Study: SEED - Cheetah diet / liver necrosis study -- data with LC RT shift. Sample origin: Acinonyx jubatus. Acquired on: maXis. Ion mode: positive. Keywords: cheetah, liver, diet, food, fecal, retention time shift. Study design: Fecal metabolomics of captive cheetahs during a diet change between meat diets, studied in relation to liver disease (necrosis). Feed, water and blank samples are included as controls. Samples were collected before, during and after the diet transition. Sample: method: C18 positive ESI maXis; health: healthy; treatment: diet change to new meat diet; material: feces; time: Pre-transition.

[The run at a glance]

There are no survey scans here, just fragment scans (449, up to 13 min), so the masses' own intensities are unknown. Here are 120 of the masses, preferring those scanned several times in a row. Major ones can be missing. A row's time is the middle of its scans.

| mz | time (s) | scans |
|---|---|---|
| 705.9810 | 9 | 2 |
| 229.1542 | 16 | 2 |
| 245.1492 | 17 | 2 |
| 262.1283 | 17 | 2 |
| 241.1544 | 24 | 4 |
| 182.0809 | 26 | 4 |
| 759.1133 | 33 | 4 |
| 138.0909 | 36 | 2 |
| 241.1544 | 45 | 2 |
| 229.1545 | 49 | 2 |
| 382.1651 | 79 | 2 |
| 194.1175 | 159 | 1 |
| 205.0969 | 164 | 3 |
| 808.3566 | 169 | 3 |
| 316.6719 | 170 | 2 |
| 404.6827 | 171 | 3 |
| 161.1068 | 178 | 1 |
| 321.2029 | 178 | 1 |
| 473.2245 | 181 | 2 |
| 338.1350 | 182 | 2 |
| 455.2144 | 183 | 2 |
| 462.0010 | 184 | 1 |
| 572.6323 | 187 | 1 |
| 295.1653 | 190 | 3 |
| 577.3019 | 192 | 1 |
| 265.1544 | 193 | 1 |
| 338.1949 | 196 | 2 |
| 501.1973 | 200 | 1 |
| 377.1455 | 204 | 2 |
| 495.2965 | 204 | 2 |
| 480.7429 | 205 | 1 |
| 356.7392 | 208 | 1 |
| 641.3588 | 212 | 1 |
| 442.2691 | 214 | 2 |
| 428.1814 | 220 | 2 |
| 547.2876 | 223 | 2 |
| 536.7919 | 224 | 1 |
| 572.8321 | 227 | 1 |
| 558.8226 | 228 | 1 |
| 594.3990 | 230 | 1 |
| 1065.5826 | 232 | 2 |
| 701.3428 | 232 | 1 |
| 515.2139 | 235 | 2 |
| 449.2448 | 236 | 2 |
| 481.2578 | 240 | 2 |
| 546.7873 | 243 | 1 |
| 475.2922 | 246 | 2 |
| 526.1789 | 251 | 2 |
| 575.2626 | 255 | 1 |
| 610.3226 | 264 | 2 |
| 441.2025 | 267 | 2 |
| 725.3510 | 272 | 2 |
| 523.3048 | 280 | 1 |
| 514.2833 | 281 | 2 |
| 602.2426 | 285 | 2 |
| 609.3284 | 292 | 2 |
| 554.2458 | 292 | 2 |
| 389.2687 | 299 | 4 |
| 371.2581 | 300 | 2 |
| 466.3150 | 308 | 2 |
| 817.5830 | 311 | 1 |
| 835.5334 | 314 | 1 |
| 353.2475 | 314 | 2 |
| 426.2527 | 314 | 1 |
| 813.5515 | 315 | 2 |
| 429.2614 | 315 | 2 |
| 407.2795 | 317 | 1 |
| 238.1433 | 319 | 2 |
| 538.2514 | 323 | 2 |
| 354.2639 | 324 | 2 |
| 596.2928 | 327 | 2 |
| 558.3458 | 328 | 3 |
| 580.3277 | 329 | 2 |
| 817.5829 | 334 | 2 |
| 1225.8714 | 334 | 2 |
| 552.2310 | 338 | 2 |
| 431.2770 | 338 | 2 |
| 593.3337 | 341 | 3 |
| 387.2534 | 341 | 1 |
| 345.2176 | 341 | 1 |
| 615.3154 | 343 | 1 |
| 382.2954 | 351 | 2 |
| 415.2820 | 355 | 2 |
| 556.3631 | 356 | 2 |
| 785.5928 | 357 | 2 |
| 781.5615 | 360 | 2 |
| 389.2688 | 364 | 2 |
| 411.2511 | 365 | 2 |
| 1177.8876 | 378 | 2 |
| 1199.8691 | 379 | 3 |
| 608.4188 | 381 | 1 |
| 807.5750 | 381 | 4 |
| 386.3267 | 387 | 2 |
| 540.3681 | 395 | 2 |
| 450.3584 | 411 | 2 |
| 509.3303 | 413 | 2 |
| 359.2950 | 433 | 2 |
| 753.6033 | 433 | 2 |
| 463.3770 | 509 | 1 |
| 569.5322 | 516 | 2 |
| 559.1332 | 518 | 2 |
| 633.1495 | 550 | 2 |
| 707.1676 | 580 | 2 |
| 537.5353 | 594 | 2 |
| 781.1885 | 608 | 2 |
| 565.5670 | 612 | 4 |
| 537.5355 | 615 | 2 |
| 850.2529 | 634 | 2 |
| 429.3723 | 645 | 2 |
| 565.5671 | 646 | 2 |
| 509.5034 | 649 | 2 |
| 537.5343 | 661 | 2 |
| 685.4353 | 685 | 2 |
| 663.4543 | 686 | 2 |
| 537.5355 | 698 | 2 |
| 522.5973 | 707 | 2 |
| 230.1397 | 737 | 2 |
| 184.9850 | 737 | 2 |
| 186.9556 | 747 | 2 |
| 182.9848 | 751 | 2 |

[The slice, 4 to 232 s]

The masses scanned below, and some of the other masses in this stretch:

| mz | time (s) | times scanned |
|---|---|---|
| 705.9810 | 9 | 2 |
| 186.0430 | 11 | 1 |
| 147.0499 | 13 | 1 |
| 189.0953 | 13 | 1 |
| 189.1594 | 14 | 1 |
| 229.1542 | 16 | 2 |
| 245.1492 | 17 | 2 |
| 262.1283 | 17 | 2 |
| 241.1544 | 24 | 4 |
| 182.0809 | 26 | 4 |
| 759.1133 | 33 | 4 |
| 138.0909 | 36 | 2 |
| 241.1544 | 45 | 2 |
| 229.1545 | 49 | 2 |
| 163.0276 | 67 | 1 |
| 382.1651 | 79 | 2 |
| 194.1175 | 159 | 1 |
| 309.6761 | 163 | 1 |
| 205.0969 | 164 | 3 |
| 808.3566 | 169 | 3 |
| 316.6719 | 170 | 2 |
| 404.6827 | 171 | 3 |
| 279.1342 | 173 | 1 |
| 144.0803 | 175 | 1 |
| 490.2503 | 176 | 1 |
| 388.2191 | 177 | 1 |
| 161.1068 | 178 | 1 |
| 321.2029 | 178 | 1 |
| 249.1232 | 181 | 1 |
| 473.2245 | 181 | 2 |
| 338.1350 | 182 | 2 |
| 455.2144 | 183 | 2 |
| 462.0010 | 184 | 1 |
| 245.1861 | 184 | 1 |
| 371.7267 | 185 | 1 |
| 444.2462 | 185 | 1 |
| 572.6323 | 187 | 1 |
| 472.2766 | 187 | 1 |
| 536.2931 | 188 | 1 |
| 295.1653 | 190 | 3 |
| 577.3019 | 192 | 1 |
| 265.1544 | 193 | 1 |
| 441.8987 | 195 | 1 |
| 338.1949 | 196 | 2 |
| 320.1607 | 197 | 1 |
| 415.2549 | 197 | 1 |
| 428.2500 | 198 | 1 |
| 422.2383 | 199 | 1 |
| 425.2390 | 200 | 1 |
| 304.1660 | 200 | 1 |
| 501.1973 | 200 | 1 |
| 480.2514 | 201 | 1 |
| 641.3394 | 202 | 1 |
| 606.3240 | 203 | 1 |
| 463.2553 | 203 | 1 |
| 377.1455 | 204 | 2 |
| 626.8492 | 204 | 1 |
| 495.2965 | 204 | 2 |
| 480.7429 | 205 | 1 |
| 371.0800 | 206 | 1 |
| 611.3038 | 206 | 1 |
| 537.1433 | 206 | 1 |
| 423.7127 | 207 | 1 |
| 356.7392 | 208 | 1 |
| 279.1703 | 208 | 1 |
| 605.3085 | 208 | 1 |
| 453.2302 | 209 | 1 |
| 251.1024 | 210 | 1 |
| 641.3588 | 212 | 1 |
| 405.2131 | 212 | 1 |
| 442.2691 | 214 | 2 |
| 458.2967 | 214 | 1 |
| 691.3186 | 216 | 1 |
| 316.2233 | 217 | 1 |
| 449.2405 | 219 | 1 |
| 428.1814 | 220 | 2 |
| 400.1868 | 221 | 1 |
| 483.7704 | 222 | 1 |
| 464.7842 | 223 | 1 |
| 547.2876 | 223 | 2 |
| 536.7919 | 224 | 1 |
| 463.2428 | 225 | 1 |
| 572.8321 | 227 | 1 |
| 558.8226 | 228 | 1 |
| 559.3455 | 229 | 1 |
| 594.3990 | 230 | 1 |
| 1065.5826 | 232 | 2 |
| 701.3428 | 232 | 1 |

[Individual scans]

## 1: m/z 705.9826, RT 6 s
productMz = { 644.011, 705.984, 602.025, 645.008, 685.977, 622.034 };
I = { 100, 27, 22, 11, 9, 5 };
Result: No formula scored well. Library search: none.

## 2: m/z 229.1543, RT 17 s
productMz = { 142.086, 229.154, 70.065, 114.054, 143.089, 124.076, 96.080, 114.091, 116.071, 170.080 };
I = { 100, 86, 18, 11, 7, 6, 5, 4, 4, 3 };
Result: Tentatively Tmap, CC(C(=O)N1CCCC1C(=O)[O-])[N+](C)(C)C (C11H21N2O3, [M]+).
Fragment ions:
- m/z 70.065 C4H8N+
- m/z 96.080 C6H10N+
- m/z 114.054 C5H8NO2+
- m/z 114.091 C6H12NO+
- m/z 124.076 C7H10NO+
- m/z 142.086 C7H12NO2+ loss of C4H9NO
- m/z 229.154 C11H21N2O3+ (precursor)
Possible structures (probability):
- Tmap, CC(C(=O)N1CCCC1C(=O)[O-])[N+](C)(C)C as [M]+: 0.68
- C[N+](C)(C)CCC(=O)N1CCCC1C(=O)O as [M]+ (in silico): 0.03
- other: 0.29

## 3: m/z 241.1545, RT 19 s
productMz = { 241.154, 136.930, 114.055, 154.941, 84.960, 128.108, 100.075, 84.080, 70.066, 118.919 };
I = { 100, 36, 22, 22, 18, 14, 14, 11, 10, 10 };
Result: Composition C12H21N2O3+; not identified further. A better scan would help confirm this.

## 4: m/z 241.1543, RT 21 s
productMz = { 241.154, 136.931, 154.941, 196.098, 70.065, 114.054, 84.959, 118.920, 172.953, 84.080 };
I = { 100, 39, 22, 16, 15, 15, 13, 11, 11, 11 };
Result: Composition C12H21N2O3+; not identified further. A better scan would help confirm this.

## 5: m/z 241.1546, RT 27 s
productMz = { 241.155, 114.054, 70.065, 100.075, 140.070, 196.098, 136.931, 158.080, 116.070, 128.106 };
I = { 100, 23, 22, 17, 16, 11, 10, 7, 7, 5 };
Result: Ion formula probably C12H21N2O3+.
Fragment ions:
- m/z 70.065 C4H8N+
- m/z 100.075 C5H10NO+
- m/z 114.054 C5H8NO2+
- m/z 116.070 C5H10NO2+
- m/z 128.106 C7H14NO+
- m/z 140.070 C7H10NO2+
- m/z 158.080 C7H12NO3+ loss of C5H9N
- m/z 241.155 C12H21N2O3+ (precursor)
Possible structures for C12H20N2O3 [M+H]+ (probability):
- NC1(CC(=O)N2CCCC2C(=O)O)CCCC1: 0.11
- other: 0.89

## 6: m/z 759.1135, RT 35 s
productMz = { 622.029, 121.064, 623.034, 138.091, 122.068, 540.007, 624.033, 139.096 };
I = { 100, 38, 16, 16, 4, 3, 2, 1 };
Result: By mass alone: 138.091 C8H12NO+, 121.064 C8H9O+. No formula scored well. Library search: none.

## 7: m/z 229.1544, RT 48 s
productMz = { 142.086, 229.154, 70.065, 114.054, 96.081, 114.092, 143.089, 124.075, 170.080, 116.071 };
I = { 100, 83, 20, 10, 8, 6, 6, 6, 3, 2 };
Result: Tentatively Tmap, CC(C(=O)N1CCCC1C(=O)[O-])[N+](C)(C)C (C11H21N2O3, [M]+).
Fragment ions:
- m/z 70.065 C4H8N+
- m/z 96.081 C6H10N+
- m/z 114.054 C5H8NO2+
- m/z 114.092 C6H12NO+
- m/z 124.075 C7H10NO+
- m/z 142.086 C7H12NO2+ loss of C4H9NO
- m/z 229.154 C11H21N2O3+ (precursor)
Possible structures (probability):
- Tmap, CC(C(=O)N1CCCC1C(=O)[O-])[N+](C)(C)C as [M]+: 0.69
- C[N+](C)(C)CCC(=O)N1CCCC1C(=O)O as [M]+ (in silico): 0.03
- other: 0.28

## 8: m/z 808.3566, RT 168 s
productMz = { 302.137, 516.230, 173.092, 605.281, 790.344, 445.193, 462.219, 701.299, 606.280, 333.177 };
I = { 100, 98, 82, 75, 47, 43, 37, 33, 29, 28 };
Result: Tentatively CC(=O)NC1C(O)OC(CO)C(O)C1OC(C)C(=O)NC(C)C(=O)NC(CCC(=O)NC(CCCC(N)C(=O)O)C(=O)NC(C)C(=O)NC(C)C(=O)O)C(=O)O or a related isomer (C32H53N7O17, [M+H]+). Class: Polypeptides.
Fragment ions:
- m/z 173.092 C7H13N2O3+
- m/z 302.137 C17H20NO4+
- m/z 462.219 C18H32N5O9+
- m/z 516.230 C21H34N5O10+
- m/z 606.280 C21H44N5O15+
- m/z 701.299 C29H45N6O14+
- m/z 790.344 C32H52N7O16+ loss of H2O

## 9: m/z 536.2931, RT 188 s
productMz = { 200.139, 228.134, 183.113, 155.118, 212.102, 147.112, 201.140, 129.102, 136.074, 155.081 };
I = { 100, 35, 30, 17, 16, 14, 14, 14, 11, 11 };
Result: By mass alone: 155.118 C8H15N2O+, 129.102 C6H13N2O+. No formula scored well. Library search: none.

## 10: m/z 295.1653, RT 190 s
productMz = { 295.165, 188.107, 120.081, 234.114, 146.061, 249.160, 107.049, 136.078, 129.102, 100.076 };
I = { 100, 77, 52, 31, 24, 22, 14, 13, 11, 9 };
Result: Tentatively H-Tyr-Leu-OH, CC(C)CC(NC(=O)C(N)Cc1ccc(O)cc1)C(=O)O or a related isomer (C15H22N2O4, [M+H]+). A better scan would help confirm this.
Fragment ions:
- m/z 100.076 C5H10NO+
- m/z 107.049 C7H7O+
- m/z 120.081 C8H10N+
- m/z 129.102 C6H13N2O+
- m/z 188.107 C12H14NO+
- m/z 295.165 C15H23N2O4+ (precursor)

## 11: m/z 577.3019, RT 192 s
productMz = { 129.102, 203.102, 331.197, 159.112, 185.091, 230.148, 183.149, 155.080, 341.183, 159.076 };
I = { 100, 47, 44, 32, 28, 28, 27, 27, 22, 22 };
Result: By mass alone: 159.112 C7H15N2O2+, 159.076 C6H11N2O3+, 129.102 C6H13N2O+. No formula scored well. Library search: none.

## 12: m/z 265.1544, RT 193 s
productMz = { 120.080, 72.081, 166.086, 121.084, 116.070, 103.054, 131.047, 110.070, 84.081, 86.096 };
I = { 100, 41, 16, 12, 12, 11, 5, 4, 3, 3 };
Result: Likely formula C14H20N2O3 ([M+H]+, ion C14H21N2O3+).
Fragment ions:
- m/z 72.081 C4H10N+
- m/z 103.054 C8H7+
- m/z 116.070 C5H10NO2+
- m/z 120.080 C8H10N+
- m/z 166.086 C9H12NO2+ loss of C5H9NO
Possible structures for C14H20N2O3 [M+H]+ (probability):
- Valylphenylalanine, CC(C)C(N)C(=O)NC(Cc1ccccc1)C(=O)O: 0.10
- other: 0.90

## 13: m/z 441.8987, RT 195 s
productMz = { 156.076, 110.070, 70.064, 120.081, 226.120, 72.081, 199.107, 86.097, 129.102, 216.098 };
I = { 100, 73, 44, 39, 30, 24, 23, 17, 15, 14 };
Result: By mass alone: 156.076 C6H10N3O2+, 129.102 C6H13N2O+, 120.081 C8H10N+, 110.070 C5H8N3+, 86.097 C5H12N+, 72.081 C4H10N+, 70.064 C4H8N+. No formula scored well. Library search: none.

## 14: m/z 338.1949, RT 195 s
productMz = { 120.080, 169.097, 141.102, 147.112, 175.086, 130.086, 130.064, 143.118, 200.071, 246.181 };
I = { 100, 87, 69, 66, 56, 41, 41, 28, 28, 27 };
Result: By mass alone: 147.112 C6H15N2O2+, 143.118 C7H15N2O+, 141.102 C7H13N2O+, 130.086 C6H12NO2+, 130.064 C9H8N+, 120.080 C8H10N+. No formula scored well. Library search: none.

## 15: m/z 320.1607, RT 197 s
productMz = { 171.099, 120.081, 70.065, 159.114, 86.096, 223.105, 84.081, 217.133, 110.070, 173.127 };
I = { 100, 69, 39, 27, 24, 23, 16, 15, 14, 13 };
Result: Tentatively Pro-Phe-Gly, O=C(O)CNC(=O)C(Cc1ccccc1)NC(=O)C1CCCN1 or a related isomer (C16H21N3O4, [M+H]+).
Fragment ions:
- m/z 70.065 C4H8N+
- m/z 84.081 C5H10N+
- m/z 86.096 C5H12N+
- m/z 110.070 C5H8N3+
- m/z 120.081 C8H10N+
- m/z 173.127 C8H17N2O2+
- m/z 217.133 C13H17N2O+

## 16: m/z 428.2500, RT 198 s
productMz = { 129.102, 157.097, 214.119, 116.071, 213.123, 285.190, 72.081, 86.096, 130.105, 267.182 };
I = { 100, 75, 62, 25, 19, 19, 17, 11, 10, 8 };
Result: Tentatively CC(C)C(NC(=O)CN)C(=O)NCC(=O)NC(C(=O)N1CCCC1C(=O)O)C(C)C or a related isomer (C19H33N5O6, [M+H]+).
Fragment ions:
- m/z 72.081 C4H10N+
- m/z 86.096 C5H12N+
- m/z 116.071 C5H10NO2+
- m/z 129.102 C6H13N2O+
- m/z 157.097 C7H13N2O2+
- m/z 213.123 C10H17N2O3+
- m/z 267.182 C13H23N4O2+
- m/z 285.190 C13H25N4O3+

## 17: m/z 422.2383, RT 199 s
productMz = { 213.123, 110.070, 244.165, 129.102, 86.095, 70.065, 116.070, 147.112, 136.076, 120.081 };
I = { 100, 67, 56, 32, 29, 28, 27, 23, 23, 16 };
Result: By mass alone: 147.112 C6H15N2O2+, 136.076 C8H10NO+, 120.081 C8H10N+, 110.070 C5H8N3+, 70.065 C4H8N+. No formula scored well. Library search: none.

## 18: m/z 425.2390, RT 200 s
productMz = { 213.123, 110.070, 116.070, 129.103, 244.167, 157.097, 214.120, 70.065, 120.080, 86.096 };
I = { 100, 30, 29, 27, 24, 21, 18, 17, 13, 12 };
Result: The ion at 213.123 would be the monomer if this is a proton-bound dimer. By mass alone: 157.097 C7H13N2O2+, 120.080 C8H10N+, 116.070 C5H10NO2+, 110.070 C5H8N3+, 86.096 C5H12N+, 70.065 C4H8N+. Ranked ion formulas (unconfirmed): C20H33N4O6+, score 0.11. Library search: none.

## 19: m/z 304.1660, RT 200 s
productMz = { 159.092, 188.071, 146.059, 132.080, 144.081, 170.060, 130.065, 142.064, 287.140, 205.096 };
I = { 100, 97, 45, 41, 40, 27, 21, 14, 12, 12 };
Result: Tentatively Val-trp, CC(C)C(N)C(=O)NC(Cc1c[nH]c2ccccc12)C(=O)O or a related isomer (C16H21N3O3, [M+H]+).
Fragment ions:
- m/z 130.065 C9H8N+
- m/z 132.080 C9H10N+
- m/z 142.064 C10H8N+
- m/z 144.081 C10H10N+
- m/z 146.059 C9H8NO+
- m/z 159.092 C10H11N2+
- m/z 170.060 C11H8NO+
- m/z 188.071 C11H10NO2+
- m/z 205.096 C11H13N2O2+ loss of C5H9NO

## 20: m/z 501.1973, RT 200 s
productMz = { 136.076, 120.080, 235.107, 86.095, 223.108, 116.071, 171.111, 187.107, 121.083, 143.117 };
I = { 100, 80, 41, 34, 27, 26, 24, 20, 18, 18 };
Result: Ion formula probably C24H29N4O8+.
Fragment ions:
- m/z 86.095 C5H12N+
- m/z 116.071 C5H10NO2+
- m/z 120.080 C8H10N+
- m/z 136.076 C8H10NO+
- m/z 143.117 C7H15N2O+
- m/z 187.107 C8H15N2O3+
- m/z 223.108 C11H15N2O3+
- m/z 235.107 C12H15N2O3+

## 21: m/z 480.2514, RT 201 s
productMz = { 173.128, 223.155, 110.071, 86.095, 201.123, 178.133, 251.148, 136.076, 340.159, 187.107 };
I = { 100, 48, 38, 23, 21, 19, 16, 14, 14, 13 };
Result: By mass alone: 173.128 C8H17N2O2+, 136.076 C8H10NO+, 110.071 C5H8N3+. No formula scored well. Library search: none.

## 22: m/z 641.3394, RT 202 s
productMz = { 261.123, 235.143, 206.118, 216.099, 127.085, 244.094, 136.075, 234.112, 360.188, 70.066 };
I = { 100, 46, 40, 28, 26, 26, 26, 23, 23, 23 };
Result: By mass alone: 136.075 C8H10NO+, 70.066 C4H8N+. No formula scored well. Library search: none.

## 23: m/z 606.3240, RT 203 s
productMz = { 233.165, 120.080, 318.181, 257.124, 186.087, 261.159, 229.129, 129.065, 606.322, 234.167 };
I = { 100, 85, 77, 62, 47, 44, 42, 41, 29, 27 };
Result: Likely formula C28H43N7O8 ([M+H]+, ion C28H44N7O8+).
Fragment ions:
- m/z 120.080 C8H10N+
- m/z 129.065 C5H9N2O2+
- m/z 186.087 C7H12N3O3+
- m/z 229.129 C9H17N4O3+
- m/z 233.165 C14H21N2O+
- m/z 257.124 C10H17N4O4+
- m/z 261.159 C15H21N2O2+
- m/z 318.181 C17H24N3O3+
- m/z 606.322 C28H44N7O8+ (precursor)

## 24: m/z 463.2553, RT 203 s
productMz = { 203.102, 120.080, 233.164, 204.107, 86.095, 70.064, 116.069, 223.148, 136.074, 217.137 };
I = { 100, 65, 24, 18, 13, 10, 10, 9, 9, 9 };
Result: Likely formula C23H34N4O6 ([M+H]+, ion C23H35N4O6+).
Fragment ions:
- m/z 120.080 C8H10N+
- m/z 203.102 C8H15N2O4+
- m/z 223.148 C17H19+
- m/z 233.164 C14H21N2O+
Possible structures for C23H34N4O6 [M+H]+ (probability):
- CCC(C)C(NC(=O)C(N)Cc1ccccc1)C(=O)N1CCCC1C(=O)NC(CO)C(=O)O (in silico): 0.07
- CC(C)CC(NC(=O)C(N)Cc1ccccc1)C(=O)N1CCCC1C(=O)NC(CO)C(=O)O (in silico): 0.03
- other: 0.90

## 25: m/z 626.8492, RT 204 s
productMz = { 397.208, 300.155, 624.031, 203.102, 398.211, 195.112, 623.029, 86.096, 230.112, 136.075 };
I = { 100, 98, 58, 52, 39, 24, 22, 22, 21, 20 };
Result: By mass alone: 136.075 C8H10NO+, 86.096 C5H12N+. No formula scored well. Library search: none.

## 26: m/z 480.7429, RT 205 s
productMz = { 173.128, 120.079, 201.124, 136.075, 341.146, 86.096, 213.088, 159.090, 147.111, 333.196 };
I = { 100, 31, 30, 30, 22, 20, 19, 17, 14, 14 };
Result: By mass alone: 173.128 C8H17N2O2+, 136.075 C8H10NO+, 86.096 C5H12N+. No formula scored well. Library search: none.

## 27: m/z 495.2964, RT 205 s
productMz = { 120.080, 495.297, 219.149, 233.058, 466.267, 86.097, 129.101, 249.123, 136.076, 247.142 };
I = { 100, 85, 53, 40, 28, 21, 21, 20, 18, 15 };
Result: Ion formula probably C28H39N4O4+.
Fragment ions:
- m/z 86.097 C5H12N+
- m/z 120.080 C8H10N+
- m/z 129.101 C6H13N2O+
- m/z 136.076 C8H10NO+
- m/z 219.149 C13H19N2O+
- m/z 249.123 C13H17N2O3+
- m/z 466.267 C27H36N3O4+ loss of CH3N
- m/z 495.297 C28H39N4O4+ (precursor)
Possible structures for C28H38N4O4 [M+H]+ (probability):
- CC(C)NCC(=O)NC(Cc1ccccc1)C(=O)NC(Cc1ccccc1)C(=O)NCC(=O)C(C)C: 0.15
- CC(C)CC(N)C(=O)NC(C(=O)NC(Cc1ccccc1)C(=O)NC(=O)Cc1ccccc1)C(C)C: 0.09
- CC(C)NCC(=O)NC(Cc1ccccc1)C(=O)NCC(=O)NC(Cc1ccccc1)C(=O)C(C)C: 0.07
- other: 0.69

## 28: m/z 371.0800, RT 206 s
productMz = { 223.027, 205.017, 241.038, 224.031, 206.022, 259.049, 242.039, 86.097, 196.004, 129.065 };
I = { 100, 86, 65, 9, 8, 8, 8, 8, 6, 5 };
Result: Ion formula probably C19H16ClN2O4+. A better scan would help confirm this.
Fragment ions:
- m/z 129.065 C5H9N2O2+
- m/z 223.027 C10H8ClN2O2+
- m/z 241.038 C10H10ClN2O3+

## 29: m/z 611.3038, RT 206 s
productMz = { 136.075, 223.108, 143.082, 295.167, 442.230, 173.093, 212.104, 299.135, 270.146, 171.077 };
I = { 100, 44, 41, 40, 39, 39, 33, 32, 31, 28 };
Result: Likely formula C27H42N6O10 ([M+H]+, ion C27H43N6O10+). Class: Polypeptides.
Fragment ions:
- m/z 136.075 C8H10NO+
- m/z 143.082 C6H11N2O2+
- m/z 173.093 C10H11N3+•
- m/z 223.108 C11H15N2O3+
- m/z 270.146 C14H22O5+•
- m/z 295.167 C16H19N6+
- m/z 299.135 C12H19N4O5+

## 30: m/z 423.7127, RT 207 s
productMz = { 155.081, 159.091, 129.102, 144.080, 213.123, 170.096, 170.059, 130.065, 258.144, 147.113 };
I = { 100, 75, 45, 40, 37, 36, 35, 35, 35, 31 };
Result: By mass alone: 170.096 C12H12N+, 159.091 C10H11N2+, 155.081 C7H11N2O2+, 147.113 C6H15N2O2+, 144.080 C10H10N+, 130.065 C9H8N+. No formula scored well. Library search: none.

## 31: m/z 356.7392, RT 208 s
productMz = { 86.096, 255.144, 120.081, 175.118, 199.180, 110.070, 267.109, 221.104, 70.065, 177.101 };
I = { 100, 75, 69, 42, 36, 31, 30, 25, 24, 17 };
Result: By mass alone: 120.081 C8H10N+, 110.070 C5H8N3+, 86.096 C5H12N+, 70.065 C4H8N+. No formula scored well. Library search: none.

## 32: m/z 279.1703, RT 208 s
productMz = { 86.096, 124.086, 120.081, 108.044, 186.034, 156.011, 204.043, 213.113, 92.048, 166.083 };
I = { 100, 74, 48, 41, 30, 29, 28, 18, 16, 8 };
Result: Tentatively H-Ile-Phe, CCC(C)C(N)C(=O)NC(Cc1ccccc1)C(=O)O or a related isomer (C15H22N2O3, [M+H]+).
Fragment ions:
- m/z 86.096 C5H12N+
- m/z 108.044 C6H6NO+
- m/z 120.081 C8H10N+
- m/z 213.113 C14H15NO+•
Possible structures for C15H22N2O3 [M+H]+ (probability):
- H-Ile-Phe, CCC(C)C(N)C(=O)NC(Cc1ccccc1)C(=O)O: 0.27
- H-Leu-Phe-OH, CC(C)CC(N)C(=O)NC(Cc1ccccc1)C(=O)O: 0.07
- other: 0.66

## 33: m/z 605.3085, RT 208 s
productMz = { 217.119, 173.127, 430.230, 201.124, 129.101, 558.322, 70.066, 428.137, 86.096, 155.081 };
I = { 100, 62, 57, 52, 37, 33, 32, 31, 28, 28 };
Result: By mass alone: 155.081 C7H11N2O2+, 86.096 C5H12N+, 70.066 C4H8N+. No formula scored well. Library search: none.

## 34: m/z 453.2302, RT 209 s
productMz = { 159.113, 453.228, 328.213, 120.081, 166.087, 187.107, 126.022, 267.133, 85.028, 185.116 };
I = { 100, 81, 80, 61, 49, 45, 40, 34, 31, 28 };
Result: By mass alone: 159.113 C7H15N2O2+, 120.081 C8H10N+, 85.028 C4H5O2+. No formula scored well. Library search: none.

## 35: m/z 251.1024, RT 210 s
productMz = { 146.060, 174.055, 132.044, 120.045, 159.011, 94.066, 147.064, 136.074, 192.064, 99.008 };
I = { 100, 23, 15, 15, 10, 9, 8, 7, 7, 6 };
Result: [M+H]+ of C12H14N2O4, probably 2-acetamido-4-(2-aminophenyl)-4-oxobutanoic acid, CC(=O)NC(CC(=O)c1ccccc1N)C(=O)O. Class: Organooxygen compounds.
Fragment ions:
- m/z 94.066 C6H8N+ from *c1ccccc1N
- m/z 99.008 C4H3O3+
- m/z 120.045 C7H6NO+ from *C(=O)c1ccccc1N
- m/z 132.044 C8H6NO+
- m/z 146.060 C9H8NO+
- m/z 174.055 C10H8NO2+ loss of C2H7NO2
- m/z 192.064 C10H10NO3+ from *C(CC(=O)c1ccccc1N)C(=O)O
Possible structures for C12H14N2O4 [M+H]+ (probability):
- 2-acetamido-4-(2-aminophenyl)-4-oxobutanoic acid, CC(=O)NC(CC(=O)c1ccccc1N)C(=O)O: 0.84
- other: 0.16

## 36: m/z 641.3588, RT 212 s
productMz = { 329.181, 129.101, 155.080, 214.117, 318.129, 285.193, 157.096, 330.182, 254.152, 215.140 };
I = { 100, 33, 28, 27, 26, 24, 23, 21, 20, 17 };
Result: Tentatively CC(C)C(NC(=O)CN)C(=O)NCC(=O)NC(C(=O)N1CCCC1C(=O)NCC(=O)NC(C(=O)NCC(=O)O)C(C)C)C(C)C or a related isomer (C28H48N8O9, [M+H]+).
Fragment ions:
- m/z 129.101 C6H13N2O+
- m/z 155.080 C7H11N2O2+
- m/z 157.096 C7H13N2O2+
- m/z 214.117 C9H16N3O3+
- m/z 318.129 C12H20N3O7+

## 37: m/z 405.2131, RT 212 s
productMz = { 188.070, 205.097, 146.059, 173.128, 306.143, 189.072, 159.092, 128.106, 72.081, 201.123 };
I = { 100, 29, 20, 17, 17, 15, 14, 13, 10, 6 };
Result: Likely CC(C)C(N)C(=O)NC(C(=O)NC(Cc1c[nH]c2ccccc12)C(=O)O)C(C)O or a close isomer (C20H28N4O5, [M+H]+). Class: Polypeptides.
Fragment ions:
- m/z 72.081 C4H10N+
- m/z 128.106 C7H14NO+
- m/z 146.059 C9H8NO+
- m/z 159.092 C10H11N2+
- m/z 173.128 C8H17N2O2+
- m/z 188.070 C11H10NO2+
- m/z 201.123 C9H17N2O3+
- m/z 205.097 C11H13N2O2+
- m/z 306.143 C15H20N3O4+ loss of C5H9NO

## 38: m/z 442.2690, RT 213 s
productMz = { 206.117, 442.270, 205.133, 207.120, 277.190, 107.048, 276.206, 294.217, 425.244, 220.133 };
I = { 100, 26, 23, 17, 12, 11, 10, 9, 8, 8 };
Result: Likely formula C25H35N3O4 ([M+H]+, ion C25H36N3O4+).
Fragment ions:
- m/z 107.048 C7H7O+
- m/z 205.133 C12H17N2O+
- m/z 206.117 C12H16NO2+
- m/z 220.133 C13H18NO2+
- m/z 276.206 C16H26N3O+
- m/z 277.190 C16H25N2O2+
- m/z 294.217 C16H28N3O2+
- m/z 425.244 C25H33N2O4+ loss of NH3
- m/z 442.270 C25H36N3O4+ (precursor)
Possible structures for C25H35N3O4 [M+H]+ (probability):
- NCCCCN(CCCNC(=O)CCc1ccc(O)cc1)C(=O)CCc1ccc(O)cc1 (in silico): 0.11
- O=C(CCc1ccc(O)cc1)NCCCCNCCCNC(=O)CCc1ccc(O)cc1 (in silico): 0.05
- other: 0.84

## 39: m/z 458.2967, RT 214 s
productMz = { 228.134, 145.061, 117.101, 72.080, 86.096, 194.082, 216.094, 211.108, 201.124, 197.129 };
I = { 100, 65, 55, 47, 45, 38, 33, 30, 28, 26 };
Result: Likely formula C21H39N5O6 ([M+H]+, ion C21H40N5O6+).
Fragment ions:
- m/z 72.080 C4H10N+
- m/z 86.096 C5H12N+
- m/z 145.061 C5H9N2O3+
- m/z 194.082 C10H12NO3+
- m/z 197.129 C10H17N2O2+
- m/z 201.124 C9H17N2O3+
- m/z 211.108 C10H15N2O3+
- m/z 228.134 C10H18N3O3+

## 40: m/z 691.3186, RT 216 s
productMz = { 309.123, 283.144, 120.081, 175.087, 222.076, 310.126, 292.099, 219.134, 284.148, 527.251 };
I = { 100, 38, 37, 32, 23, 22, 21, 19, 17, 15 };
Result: Ion formula probably C33H47N4O12+.
Fragment ions:
- m/z 120.081 C8H10N+
- m/z 175.087 C10H11N2O+
- m/z 219.134 C9H19N2O4+
- m/z 222.076 C11H12NO4+
- m/z 283.144 C17H19N2O2+
- m/z 292.099 C6H18N3O10+
- m/z 309.123 C18H17N2O3+
- m/z 527.251 C32H35N2O5+

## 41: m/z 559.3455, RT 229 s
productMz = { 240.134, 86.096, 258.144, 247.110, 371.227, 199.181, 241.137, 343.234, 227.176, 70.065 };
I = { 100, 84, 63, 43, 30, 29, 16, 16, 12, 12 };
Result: Likely formula C25H46N6O8 ([M+H]+, ion C25H47N6O8+).
Fragment ions:
- m/z 70.065 C4H8N+
- m/z 86.096 C5H12N+
- m/z 199.181 C11H23N2O+
- m/z 227.176 C12H23N2O2+
- m/z 240.134 C11H18N3O3+
- m/z 247.110 C16H13N3+•
- m/z 258.144 C11H20N3O4+
- m/z 343.234 C16H31N4O4+
- m/z 371.227 C17H31N4O5+

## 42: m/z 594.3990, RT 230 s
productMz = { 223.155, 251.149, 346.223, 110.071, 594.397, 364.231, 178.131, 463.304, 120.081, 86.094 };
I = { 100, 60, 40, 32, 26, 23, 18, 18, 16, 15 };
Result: Likely formula C29H51N7O6 ([M+H]+, ion C29H52N7O6+).
Fragment ions:
- m/z 110.071 C5H8N3+
- m/z 120.081 C8H10N+
- m/z 223.155 C11H19N4O+
- m/z 251.149 C12H19N4O2+
- m/z 594.397 C29H52N7O6+ (precursor)

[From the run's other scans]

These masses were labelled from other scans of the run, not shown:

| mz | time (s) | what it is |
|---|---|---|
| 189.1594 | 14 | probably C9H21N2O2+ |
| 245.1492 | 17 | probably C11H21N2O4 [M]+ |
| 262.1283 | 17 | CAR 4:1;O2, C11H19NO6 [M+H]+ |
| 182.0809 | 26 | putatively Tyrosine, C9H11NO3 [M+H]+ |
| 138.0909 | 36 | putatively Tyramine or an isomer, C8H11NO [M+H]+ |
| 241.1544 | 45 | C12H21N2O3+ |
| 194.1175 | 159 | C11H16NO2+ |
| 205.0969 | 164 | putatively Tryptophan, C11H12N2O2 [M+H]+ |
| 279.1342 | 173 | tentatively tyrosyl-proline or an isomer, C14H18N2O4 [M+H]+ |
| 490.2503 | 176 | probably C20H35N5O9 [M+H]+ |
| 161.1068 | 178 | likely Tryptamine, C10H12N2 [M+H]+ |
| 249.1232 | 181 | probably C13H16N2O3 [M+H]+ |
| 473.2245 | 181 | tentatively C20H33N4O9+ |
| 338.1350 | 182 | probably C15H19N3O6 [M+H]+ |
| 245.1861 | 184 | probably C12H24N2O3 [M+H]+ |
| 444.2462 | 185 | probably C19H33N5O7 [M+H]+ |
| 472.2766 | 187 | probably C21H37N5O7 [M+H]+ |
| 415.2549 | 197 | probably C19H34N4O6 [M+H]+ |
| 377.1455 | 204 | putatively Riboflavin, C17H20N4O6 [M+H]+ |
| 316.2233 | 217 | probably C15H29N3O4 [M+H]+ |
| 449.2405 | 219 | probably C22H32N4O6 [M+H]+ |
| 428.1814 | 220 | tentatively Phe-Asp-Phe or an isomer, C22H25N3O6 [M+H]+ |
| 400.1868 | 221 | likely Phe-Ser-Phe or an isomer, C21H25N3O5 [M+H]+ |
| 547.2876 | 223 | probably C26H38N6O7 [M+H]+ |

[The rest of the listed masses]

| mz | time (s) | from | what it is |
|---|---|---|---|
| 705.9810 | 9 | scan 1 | unknown |
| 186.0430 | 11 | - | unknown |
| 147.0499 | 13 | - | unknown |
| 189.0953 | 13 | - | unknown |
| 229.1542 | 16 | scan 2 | tentatively Tmap, C11H21N2O3 [M]+ |
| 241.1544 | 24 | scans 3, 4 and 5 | probably C12H21N2O3+ |
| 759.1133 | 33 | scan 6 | unknown |
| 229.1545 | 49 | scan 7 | tentatively Tmap, C11H21N2O3 [M]+ |
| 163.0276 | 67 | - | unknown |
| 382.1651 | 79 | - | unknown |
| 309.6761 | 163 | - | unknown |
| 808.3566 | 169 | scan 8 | tentatively CC(=O)NC1C(O)OC(CO)C(O)C1OC(C)C(=O)NC(C)C(=O)NC(CCC(=O)NC(CCCC(N)C(=O)O)C(=O)NC(C)C(=O)NC(C)C(=O)O)C(=O)O or an isomer, C32H53N7O17 [M+H]+ |
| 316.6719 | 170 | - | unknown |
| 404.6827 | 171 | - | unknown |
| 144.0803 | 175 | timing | probably [M+H-NH3]+ of the molecule that gives 161.1068 (likely Tryptamine) |
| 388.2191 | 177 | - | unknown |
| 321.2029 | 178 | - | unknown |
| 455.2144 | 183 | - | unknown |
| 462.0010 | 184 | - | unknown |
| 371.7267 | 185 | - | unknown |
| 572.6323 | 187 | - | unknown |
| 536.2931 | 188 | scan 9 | unknown |
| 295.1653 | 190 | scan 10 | tentatively H-Tyr-Leu-OH or an isomer, C15H22N2O4 [M+H]+ |
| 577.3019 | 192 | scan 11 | unknown |
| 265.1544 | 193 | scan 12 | probably C14H20N2O3 [M+H]+ |
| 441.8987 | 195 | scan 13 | unknown |
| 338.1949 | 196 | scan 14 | unknown |
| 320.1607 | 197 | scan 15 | tentatively Pro-Phe-Gly or an isomer, C16H21N3O4 [M+H]+ |
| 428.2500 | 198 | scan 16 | tentatively CC(C)C(NC(=O)CN)C(=O)NCC(=O)NC(C(=O)N1CCCC1C(=O)O)C(C)C or an isomer, C19H33N5O6 [M+H]+ |
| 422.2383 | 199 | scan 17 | unknown |
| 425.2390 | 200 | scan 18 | unknown |
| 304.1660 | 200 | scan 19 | tentatively Val-trp or an isomer, C16H21N3O3 [M+H]+ |
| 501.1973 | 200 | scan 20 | tentatively C24H29N4O8+ |
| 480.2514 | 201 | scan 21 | unknown |
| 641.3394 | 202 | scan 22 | unknown |
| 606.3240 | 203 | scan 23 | probably C28H43N7O8 [M+H]+ |
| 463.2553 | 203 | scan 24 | probably C23H34N4O6 [M+H]+ |
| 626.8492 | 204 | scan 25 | unknown |
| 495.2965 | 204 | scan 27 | tentatively C28H39N4O4+ |
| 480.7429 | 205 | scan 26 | unknown |
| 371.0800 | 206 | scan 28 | tentatively C19H16ClN2O4+ |
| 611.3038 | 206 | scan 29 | probably C27H42N6O10 [M+H]+ |
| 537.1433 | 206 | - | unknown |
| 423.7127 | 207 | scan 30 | unknown |
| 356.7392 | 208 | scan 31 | unknown |
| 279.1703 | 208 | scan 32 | tentatively H-Ile-Phe or an isomer, C15H22N2O3 [M+H]+ |
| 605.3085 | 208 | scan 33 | unknown |
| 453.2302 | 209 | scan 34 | unknown |
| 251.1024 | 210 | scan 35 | likely 2-acetamido-4-(2-aminophenyl)-4-oxobutanoic acid, C12H14N2O4 [M+H]+ |
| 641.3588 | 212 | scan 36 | tentatively CC(C)C(NC(=O)CN)C(=O)NCC(=O)NC(C(=O)N1CCCC1C(=O)NCC(=O)NC(C(=O)NCC(=O)O)C(C)C)C(C)C or an isomer, C28H48N8O9 [M+H]+ |
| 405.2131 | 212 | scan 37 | likely CC(C)C(N)C(=O)NC(C(=O)NC(Cc1c[nH]c2ccccc12)C(=O)O)C(C)O or an isomer, C20H28N4O5 [M+H]+ |
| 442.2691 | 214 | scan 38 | probably C25H35N3O4 [M+H]+ |
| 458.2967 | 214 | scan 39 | probably C21H39N5O6 [M+H]+ |
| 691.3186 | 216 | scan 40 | tentatively C33H47N4O12+ |
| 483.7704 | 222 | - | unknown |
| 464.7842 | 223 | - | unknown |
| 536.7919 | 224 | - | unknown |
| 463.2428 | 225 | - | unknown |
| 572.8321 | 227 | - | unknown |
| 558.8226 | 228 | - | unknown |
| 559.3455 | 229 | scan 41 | probably C25H46N6O8 [M+H]+ |
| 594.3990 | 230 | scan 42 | probably C29H51N7O6 [M+H]+ |
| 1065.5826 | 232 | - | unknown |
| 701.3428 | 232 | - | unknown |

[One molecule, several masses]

- At 178 s, 2 masses probably come from one molecule, likely Tryptamine (C10H12N2): 161.1068 [M+H]+ and 144.0803 [M+H-NH3]+.